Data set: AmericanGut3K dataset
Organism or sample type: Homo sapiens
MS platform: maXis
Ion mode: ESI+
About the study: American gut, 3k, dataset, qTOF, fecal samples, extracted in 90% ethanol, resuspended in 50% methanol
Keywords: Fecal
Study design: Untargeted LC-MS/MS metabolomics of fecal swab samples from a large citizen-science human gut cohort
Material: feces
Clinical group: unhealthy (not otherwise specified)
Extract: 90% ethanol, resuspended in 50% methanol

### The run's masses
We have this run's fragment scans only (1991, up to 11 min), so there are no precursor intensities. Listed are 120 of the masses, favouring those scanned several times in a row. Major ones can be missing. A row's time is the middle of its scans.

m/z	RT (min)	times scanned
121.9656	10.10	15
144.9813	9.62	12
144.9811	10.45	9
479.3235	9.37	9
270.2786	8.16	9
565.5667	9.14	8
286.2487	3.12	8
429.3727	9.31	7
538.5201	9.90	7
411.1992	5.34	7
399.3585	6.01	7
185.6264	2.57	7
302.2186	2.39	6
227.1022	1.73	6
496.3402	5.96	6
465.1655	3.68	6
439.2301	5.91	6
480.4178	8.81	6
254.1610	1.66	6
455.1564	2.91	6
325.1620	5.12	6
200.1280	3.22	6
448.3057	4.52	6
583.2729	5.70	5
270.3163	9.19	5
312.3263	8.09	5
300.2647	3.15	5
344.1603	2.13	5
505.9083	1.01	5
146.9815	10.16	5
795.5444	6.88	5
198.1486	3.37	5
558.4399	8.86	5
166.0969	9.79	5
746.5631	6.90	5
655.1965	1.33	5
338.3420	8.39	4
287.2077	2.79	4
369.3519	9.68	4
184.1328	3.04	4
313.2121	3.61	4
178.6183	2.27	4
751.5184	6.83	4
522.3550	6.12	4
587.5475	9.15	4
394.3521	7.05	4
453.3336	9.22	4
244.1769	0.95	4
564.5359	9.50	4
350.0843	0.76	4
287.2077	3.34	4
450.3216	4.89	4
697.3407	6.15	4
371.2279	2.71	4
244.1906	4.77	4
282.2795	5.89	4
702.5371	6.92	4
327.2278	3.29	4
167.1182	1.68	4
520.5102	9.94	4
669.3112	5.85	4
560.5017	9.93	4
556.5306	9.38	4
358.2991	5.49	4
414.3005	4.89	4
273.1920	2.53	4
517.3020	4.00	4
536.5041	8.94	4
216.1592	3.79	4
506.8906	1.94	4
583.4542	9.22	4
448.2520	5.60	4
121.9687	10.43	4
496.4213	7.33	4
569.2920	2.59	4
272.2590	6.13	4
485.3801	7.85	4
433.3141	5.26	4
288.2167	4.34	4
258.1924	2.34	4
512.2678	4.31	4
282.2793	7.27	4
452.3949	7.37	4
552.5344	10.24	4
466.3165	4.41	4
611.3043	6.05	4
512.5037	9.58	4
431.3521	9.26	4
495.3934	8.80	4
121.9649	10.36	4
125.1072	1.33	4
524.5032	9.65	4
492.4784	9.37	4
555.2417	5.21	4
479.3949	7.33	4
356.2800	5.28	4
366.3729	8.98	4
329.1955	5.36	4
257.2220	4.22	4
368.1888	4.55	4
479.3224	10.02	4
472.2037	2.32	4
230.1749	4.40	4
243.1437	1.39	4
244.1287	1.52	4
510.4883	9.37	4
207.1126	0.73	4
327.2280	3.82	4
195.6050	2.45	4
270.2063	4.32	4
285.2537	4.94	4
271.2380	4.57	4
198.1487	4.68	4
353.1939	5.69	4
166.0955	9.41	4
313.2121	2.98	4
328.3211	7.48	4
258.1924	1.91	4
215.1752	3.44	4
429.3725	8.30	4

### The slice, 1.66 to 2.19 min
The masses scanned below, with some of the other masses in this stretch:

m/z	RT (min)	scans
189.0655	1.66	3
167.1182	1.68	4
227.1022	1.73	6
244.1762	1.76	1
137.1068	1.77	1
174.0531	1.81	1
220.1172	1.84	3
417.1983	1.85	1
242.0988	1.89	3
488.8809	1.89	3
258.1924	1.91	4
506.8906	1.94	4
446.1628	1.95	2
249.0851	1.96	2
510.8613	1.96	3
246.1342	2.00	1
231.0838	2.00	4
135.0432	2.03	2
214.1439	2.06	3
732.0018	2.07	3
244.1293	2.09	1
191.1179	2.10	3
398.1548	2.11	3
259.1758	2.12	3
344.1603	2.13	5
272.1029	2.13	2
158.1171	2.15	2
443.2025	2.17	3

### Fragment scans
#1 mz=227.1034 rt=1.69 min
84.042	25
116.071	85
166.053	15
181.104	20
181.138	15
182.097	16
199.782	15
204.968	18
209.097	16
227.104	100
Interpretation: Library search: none. Formula: undetermined. By mass alone: 116.071 C5H10NO2+.

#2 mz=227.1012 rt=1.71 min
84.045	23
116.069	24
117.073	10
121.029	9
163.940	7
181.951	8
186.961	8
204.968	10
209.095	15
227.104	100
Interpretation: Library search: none. Formula: undetermined. By mass alone: 116.069 C5H10NO2+, 84.045 C4H6NO+.

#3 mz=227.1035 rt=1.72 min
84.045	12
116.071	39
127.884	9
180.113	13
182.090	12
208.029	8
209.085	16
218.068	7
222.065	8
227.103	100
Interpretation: Tentative composition C10H15N2O4+. This scan alone may not settle the call.

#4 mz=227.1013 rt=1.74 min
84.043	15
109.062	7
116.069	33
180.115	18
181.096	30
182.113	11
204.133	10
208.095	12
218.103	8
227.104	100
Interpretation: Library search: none. Formula: undetermined. Mass differences fit CH2O2 to 181.096. By mass alone: 116.069 C5H10NO2+.

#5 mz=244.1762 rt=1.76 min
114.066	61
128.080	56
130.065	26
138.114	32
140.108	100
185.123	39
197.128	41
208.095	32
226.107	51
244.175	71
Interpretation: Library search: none. Formula: undetermined.

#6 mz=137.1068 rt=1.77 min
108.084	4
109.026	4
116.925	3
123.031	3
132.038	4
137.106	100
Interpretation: Tentative composition C8H13N2+.

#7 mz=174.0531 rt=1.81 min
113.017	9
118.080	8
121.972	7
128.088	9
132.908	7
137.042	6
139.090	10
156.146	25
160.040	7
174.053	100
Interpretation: Tentative composition C8H9NNaO2+. This ion alone may not settle the call.

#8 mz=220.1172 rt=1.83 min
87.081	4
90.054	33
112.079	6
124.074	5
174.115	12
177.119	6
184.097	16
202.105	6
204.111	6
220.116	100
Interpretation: [M+H]+ of C9H17NO5; best candidate, uncertain: pantothenic acid, CC(C)(CO)C(O)C(=O)NCCC(=O)O.

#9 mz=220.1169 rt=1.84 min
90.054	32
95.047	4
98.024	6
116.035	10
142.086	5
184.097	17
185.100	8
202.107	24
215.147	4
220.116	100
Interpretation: Likely pantothenic acid, CC(C)(CO)C(O)C(=O)NCCC(=O)O (C9H17NO5, [M+H]+). Class: Organooxygen compounds. This scan alone may not settle the call.
Peak assignments:
  90.054 C3H8NO2+
  98.024 C4H4NO2+
  142.086 C7H12NO2+ (C2H6O3 lost)
  184.097 C9H14NO3+ (2 H2O lost)
  202.107 C9H16NO4+ (H2O lost)
  220.116 C9H18NO5+ (precursor)
Candidates for C9H17NO5 [M+H]+, with the chance of each:
  pantothenic acid, CC(C)(CO)C(O)C(=O)NCCC(=O)O (85%)
  something else (15%)

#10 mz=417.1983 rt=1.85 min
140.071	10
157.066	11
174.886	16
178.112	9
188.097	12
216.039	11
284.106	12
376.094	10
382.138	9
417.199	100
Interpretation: The ion is C17H29N4O8+. This scan alone may not settle the call.

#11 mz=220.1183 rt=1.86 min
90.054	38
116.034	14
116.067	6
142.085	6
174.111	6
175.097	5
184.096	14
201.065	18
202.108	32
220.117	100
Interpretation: [M+H]+ of C9H17NO5; best candidate, uncertain: pantothenic acid, CC(C)(CO)C(O)C(=O)NCCC(=O)O.
Peak assignments:
  90.054 C3H8NO2+
  116.034 C4H6NO3+
  174.111 C8H16NO3+ (CH2O2 lost)
  184.096 C9H14NO3+ (2 H2O lost)
  202.108 C9H16NO4+ (H2O lost)
  220.117 C9H18NO5+ (precursor)
Candidates for C9H17NO5 [M+H]+, with the chance of each:
  pantothenic acid, CC(C)(CO)C(O)C(=O)NCCC(=O)O (58%)
  something else (42%)

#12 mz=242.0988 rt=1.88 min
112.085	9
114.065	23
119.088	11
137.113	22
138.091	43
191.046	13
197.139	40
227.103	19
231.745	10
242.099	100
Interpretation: Elutes with scan 9, and the two masses fit one molecule, C9H17NO5, as [M+H]+ there and [M+Na]+ here. So this ion is probably C9H17NNaO5+.

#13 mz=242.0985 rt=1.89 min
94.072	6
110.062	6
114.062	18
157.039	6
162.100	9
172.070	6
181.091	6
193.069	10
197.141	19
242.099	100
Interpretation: Comes out with scan 9, and the two masses fit one molecule, C9H17NO5, as [M+H]+ there and [M+Na]+ here. That would make the ion C9H17NNaO5+.

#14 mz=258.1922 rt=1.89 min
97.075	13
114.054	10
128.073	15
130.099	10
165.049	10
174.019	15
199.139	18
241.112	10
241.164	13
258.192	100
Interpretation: Tentative composition C11H24N5O2+. This scan alone may not settle the call.

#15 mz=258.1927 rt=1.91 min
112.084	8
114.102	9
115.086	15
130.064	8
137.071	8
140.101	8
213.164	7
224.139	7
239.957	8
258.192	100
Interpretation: Tentative composition C11H24N5O2+. This scan alone may not settle the call.

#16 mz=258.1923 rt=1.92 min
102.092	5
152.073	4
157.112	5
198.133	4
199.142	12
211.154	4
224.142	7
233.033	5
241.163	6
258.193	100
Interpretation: Tentative composition C11H24N5O2+. This scan alone may not settle the call.

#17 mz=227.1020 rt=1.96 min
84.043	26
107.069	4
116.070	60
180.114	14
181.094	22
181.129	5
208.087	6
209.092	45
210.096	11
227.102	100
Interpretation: C10H15N2O4+; most likely C10H14N2O4 as [M+H]+. No structure assigned. This scan alone may not settle the call.
Peak assignments:
  84.043 C4H6NO+
  116.070 C5H10NO2+
  209.092 C10H13N2O3+ (H2O lost)
  227.102 C10H15N2O4+ (precursor)
Candidates for C10H14N2O4 [M+H]+, with the chance of each:
  PyroGlu-Pro, O=C1CCC(C(=O)N2CCCC2C(=O)O)N1 (29%)
  something else (71%)

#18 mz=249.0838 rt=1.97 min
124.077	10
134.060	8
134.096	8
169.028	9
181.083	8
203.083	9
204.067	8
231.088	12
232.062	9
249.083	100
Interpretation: The ion is C10H14N2NaO4+. This ion alone may not settle the call.

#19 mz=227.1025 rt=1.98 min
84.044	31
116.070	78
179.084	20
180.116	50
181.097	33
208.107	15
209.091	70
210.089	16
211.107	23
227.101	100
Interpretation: C10H15N2O4+; most likely C10H14N2O4 as [M+H]+. No structure assigned.
Peak assignments:
  84.044 C4H6NO+
  116.070 C5H10NO2+
  181.097 C9H13N2O2+ (CH2O2 lost)
  209.091 C10H13N2O3+ (H2O lost)
  227.101 C10H15N2O4+ (precursor)
Candidates for C10H14N2O4 [M+H]+, with the chance of each:
  PyroGlu-Pro, O=C1CCC(C(=O)N2CCCC2C(=O)O)N1 (32%)
  something else (68%)

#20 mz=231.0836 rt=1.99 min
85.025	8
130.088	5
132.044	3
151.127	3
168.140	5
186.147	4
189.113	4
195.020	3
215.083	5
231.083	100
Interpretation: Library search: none. Formula: undetermined. Mass differences fit SO3 to 151.127, C6H10O4 to 85.025.

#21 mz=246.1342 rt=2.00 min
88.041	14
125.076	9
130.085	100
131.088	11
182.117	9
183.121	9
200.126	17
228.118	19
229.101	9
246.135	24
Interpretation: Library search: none. Tentative formulas, best first: C11H20NO5+, score 0.18.

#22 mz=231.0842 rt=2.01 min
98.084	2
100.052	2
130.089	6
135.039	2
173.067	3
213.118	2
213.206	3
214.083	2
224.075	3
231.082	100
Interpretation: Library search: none. Formula: undetermined.

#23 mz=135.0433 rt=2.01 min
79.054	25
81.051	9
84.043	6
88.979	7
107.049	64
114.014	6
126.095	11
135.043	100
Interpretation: Tentative composition C8H7O2+. Possibly formed in the source.
Peak assignments:
  79.054 C6H7+ (C2O2 lost)
  107.049 C7H7O+ (CO lost)
  135.043 C8H7O2+ (precursor)

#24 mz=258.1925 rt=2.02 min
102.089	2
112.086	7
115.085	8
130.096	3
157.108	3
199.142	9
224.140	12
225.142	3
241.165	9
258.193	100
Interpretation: Tentative composition C11H24N5O2+. Class: Carboxylic acids and derivatives.
Peak assignments:
  112.086 C5H10N3+
  157.108 C6H13N4O+
  241.165 C11H21N4O2+ (NH3 lost)
  258.193 C11H24N5O2+ (precursor)

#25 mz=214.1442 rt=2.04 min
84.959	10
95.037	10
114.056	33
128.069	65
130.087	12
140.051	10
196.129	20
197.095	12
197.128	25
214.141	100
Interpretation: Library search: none. Formula: undetermined.

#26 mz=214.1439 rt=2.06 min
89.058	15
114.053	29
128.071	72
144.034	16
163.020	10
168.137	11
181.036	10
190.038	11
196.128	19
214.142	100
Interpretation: The ion is C11H20NO3+.

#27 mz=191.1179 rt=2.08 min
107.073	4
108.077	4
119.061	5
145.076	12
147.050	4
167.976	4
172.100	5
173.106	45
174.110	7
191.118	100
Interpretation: C11H15N2O+; most likely C11H14N2O as [M+H]+. No structure assigned.

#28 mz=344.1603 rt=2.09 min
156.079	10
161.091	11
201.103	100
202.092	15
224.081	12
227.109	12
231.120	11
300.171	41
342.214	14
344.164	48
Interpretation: C18H22N3O4+; most likely C18H21N3O4 as [M+H]+. No structure assigned.
Peak assignments:
  156.079 C11H10N+
  161.091 C6H13N2O3+
  201.103 C12H13N2O+
  224.081 C13H10N3O+
  300.171 C17H22N3O2+ (CO2 lost)
Candidates for C18H21N3O4 [M+H]+, with the chance of each:
  CC1COc2c(N3CCN(C)CC3)ccc3c(=O)c(C(=O)O)cn1c23 (7%)
  CCOC(=O)CC1NCCN(CC(=O)c2c[nH]c3ccccc23)C1=O (3%)
  something else (90%)

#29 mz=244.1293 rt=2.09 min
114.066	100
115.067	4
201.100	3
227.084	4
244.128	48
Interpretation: Tentative composition C13H19NNaO2+. This ion alone may not settle the call.

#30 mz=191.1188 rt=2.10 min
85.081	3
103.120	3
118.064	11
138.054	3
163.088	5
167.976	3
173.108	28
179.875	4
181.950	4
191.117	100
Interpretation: Tentative composition C11H15N2O+. This scan alone may not settle the call.
Peak assignments:
  118.064 C8H8N+ (C3H7NO lost)
  173.108 C11H13N2+ (H2O lost)
  191.117 C11H15N2O+ (precursor)

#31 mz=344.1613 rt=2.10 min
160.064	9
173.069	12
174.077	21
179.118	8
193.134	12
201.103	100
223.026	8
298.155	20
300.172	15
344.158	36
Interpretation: The ion is C18H22N3O4+. This scan alone may not settle the call.

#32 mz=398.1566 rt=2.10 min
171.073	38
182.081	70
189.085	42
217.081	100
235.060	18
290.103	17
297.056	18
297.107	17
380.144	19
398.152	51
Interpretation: Tentative composition C17H24N3O8+.
Peak assignments:
  182.081 C9H12NO3+
  217.081 C8H13N2O5+
  235.060 C12H11O5+
  297.107 C13H17N2O6+
  380.144 C17H22N3O7+ (H2O lost)
  398.152 C17H24N3O8+ (precursor)
Candidates for C17H23N3O8 [M+H]+, with the chance of each:
  Thr-Asp-Tyr, CC(O)C(N)C(=O)NC(CC(=O)O)C(=O)NC(Cc1ccc(O)cc1)C(=O)O (19%)
  Ser-Glu-Tyr, NC(CO)C(=O)NC(CCC(=O)O)C(=O)NC(Cc1ccc(O)cc1)C(=O)O (11%)
  Glu-Ser-Tyr, NC(CCC(=O)O)C(=O)NC(CO)C(=O)NC(Cc1ccc(O)cc1)C(=O)O (7%)
  something else (63%)

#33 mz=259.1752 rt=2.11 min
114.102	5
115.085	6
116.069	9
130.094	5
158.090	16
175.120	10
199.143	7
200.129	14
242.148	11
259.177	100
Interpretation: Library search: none. Formula: undetermined. Mass differences fit NH3 to 242.148. By mass alone: 114.102 C5H12N3+.

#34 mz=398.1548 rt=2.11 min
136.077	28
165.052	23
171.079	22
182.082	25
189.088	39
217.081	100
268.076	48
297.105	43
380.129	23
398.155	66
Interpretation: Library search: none. Formula: undetermined.

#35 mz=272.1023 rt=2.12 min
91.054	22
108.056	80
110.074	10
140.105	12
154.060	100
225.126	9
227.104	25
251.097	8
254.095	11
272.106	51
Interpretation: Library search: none. Tentative formulas, best first: C14H14N3O3+, score 0.46. By mass alone: 154.060 C6H8N3O2+, 91.054 C7H7+.

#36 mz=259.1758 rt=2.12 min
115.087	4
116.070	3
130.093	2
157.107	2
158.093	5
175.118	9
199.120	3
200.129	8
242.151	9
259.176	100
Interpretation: Tentative composition C11H23N4O3+.

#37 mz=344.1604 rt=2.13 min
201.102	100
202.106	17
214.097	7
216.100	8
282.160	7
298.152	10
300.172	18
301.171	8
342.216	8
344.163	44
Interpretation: C18H22N3O4+; most likely C18H21N3O4 as [M+H]+. No structure assigned.
Peak assignments:
  201.102 C12H13N2O+
  214.097 C12H12N3O+
  216.100 C13H14NO2+
  282.160 C17H20N3O+ (CH2O3 lost)
  344.163 C18H22N3O4+ (precursor)

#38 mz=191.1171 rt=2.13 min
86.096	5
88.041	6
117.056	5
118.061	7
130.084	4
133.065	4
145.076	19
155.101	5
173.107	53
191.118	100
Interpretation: Tentative composition C11H15N2O+. This scan alone may not settle the call.
Peak assignments:
  86.096 C5H12N+
  117.056 C8H7N+•
  133.065 C9H9O+ (C2H6N2 lost)
  145.076 C9H9N2+ (C2H6O lost)
  173.107 C11H13N2+ (H2O lost)
  191.118 C11H15N2O+ (precursor)

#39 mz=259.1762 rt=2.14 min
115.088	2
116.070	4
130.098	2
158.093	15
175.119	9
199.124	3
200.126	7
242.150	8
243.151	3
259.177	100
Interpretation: C11H23N4O3+; most likely C11H22N4O3 as [M+H]+. No structure assigned. Class: Carboxylic acids and derivatives.
Peak assignments:
  116.070 C5H10NO2+
  130.098 C5H12N3O+
  175.119 C6H15N4O2+ (C5H8O lost)
  242.150 C11H20N3O3+ (NH3 lost)
  259.177 C11H23N4O3+ (precursor)

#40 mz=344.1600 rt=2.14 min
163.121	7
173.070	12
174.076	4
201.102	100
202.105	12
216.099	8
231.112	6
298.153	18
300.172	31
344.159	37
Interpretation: C18H22N3O4+; most likely C18H21N3O4 as [M+H]+. No structure assigned.
Peak assignments:
  173.070 C10H9N2O+
  201.102 C12H13N2O+
  231.112 C13H15N2O2+
  298.153 C17H20N3O2+ (CH2O2 lost)
  344.159 C18H22N3O4+ (precursor)
Candidates for C18H21N3O4 [M+H]+, with the chance of each:
  CC1COc2c(N3CCN(C)CC3)ccc3c(=O)c(C(=O)O)cn1c23 (13%)
  something else (87%)

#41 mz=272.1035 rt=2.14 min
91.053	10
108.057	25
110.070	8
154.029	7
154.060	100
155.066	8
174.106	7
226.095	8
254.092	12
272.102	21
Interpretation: Tentative composition C14H14N3O3+.
Peak assignments:
  108.057 C7H8O+•
  154.060 C6H8N3O2+
  254.092 C14H12N3O2+ (H2O lost)
  272.102 C14H14N3O3+ (precursor)

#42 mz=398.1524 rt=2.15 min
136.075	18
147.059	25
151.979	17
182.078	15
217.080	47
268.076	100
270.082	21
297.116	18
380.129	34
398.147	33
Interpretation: Tentative composition C15H25N3NaO8+. This ion alone may not settle the call.
Peak assignments:
  136.075 C8H10NO+
  182.078 C7H13NNaO3+
  217.080 C8H13N2O5+

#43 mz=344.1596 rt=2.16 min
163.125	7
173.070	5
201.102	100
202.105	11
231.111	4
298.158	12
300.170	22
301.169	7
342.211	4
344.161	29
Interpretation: C18H22N3O4+; most likely C18H21N3O4 as [M+H]+. No structure assigned. This scan alone may not settle the call.
Peak assignments:
  173.070 C10H9N2O+
  201.102 C12H13N2O+
  231.111 C13H15N2O2+
  300.170 C17H22N3O2+ (CO2 lost)
  344.161 C18H22N3O4+ (precursor)
Candidates for C18H21N3O4 [M+H]+, with the chance of each:
  CC1COc2c(N3CCN(C)CC3)ccc3c(=O)c(C(=O)O)cn1c23 (11%)
  something else (89%)

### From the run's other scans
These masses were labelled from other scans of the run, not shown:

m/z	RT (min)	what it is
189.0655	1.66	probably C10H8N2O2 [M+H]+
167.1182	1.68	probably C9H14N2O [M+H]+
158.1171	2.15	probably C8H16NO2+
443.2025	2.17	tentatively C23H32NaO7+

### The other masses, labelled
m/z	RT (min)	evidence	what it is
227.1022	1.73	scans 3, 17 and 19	probably C10H14N2O4 [M+H]+
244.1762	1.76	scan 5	no label
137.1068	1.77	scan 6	tentatively C8H13N2+
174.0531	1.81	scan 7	tentatively C8H9NNaO2+
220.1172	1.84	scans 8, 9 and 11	likely pantothenic acid, C9H17NO5 [M+H]+
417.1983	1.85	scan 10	probably C17H29N4O8+
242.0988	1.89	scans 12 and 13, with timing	probably [M+Na]+ of the molecule that gives 220.1172 (likely pantothenic acid)
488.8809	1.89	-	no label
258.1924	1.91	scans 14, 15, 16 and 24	tentatively C11H24N5O2+
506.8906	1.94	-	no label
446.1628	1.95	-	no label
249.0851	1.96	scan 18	probably C10H14N2NaO4+
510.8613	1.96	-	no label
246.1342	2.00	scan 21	no label
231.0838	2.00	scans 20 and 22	no label
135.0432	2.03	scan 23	tentatively C8H7O2+
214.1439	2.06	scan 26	probably C11H20NO3+
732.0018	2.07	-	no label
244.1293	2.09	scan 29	tentatively C13H19NNaO2+
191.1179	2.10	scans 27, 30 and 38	probably C11H14N2O [M+H]+
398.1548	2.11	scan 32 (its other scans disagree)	tentatively C17H24N3O8+
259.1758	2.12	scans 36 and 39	probably C11H22N4O3 [M+H]+
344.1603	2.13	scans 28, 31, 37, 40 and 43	probably C18H21N3O4 [M+H]+
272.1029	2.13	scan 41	tentatively C14H14N3O3+

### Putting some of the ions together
- At 1.84 min, 2 masses probably come from one molecule, likely pantothenic acid (C9H17NO5): 220.1172 [M+H]+ and 242.0988 [M+Na]+.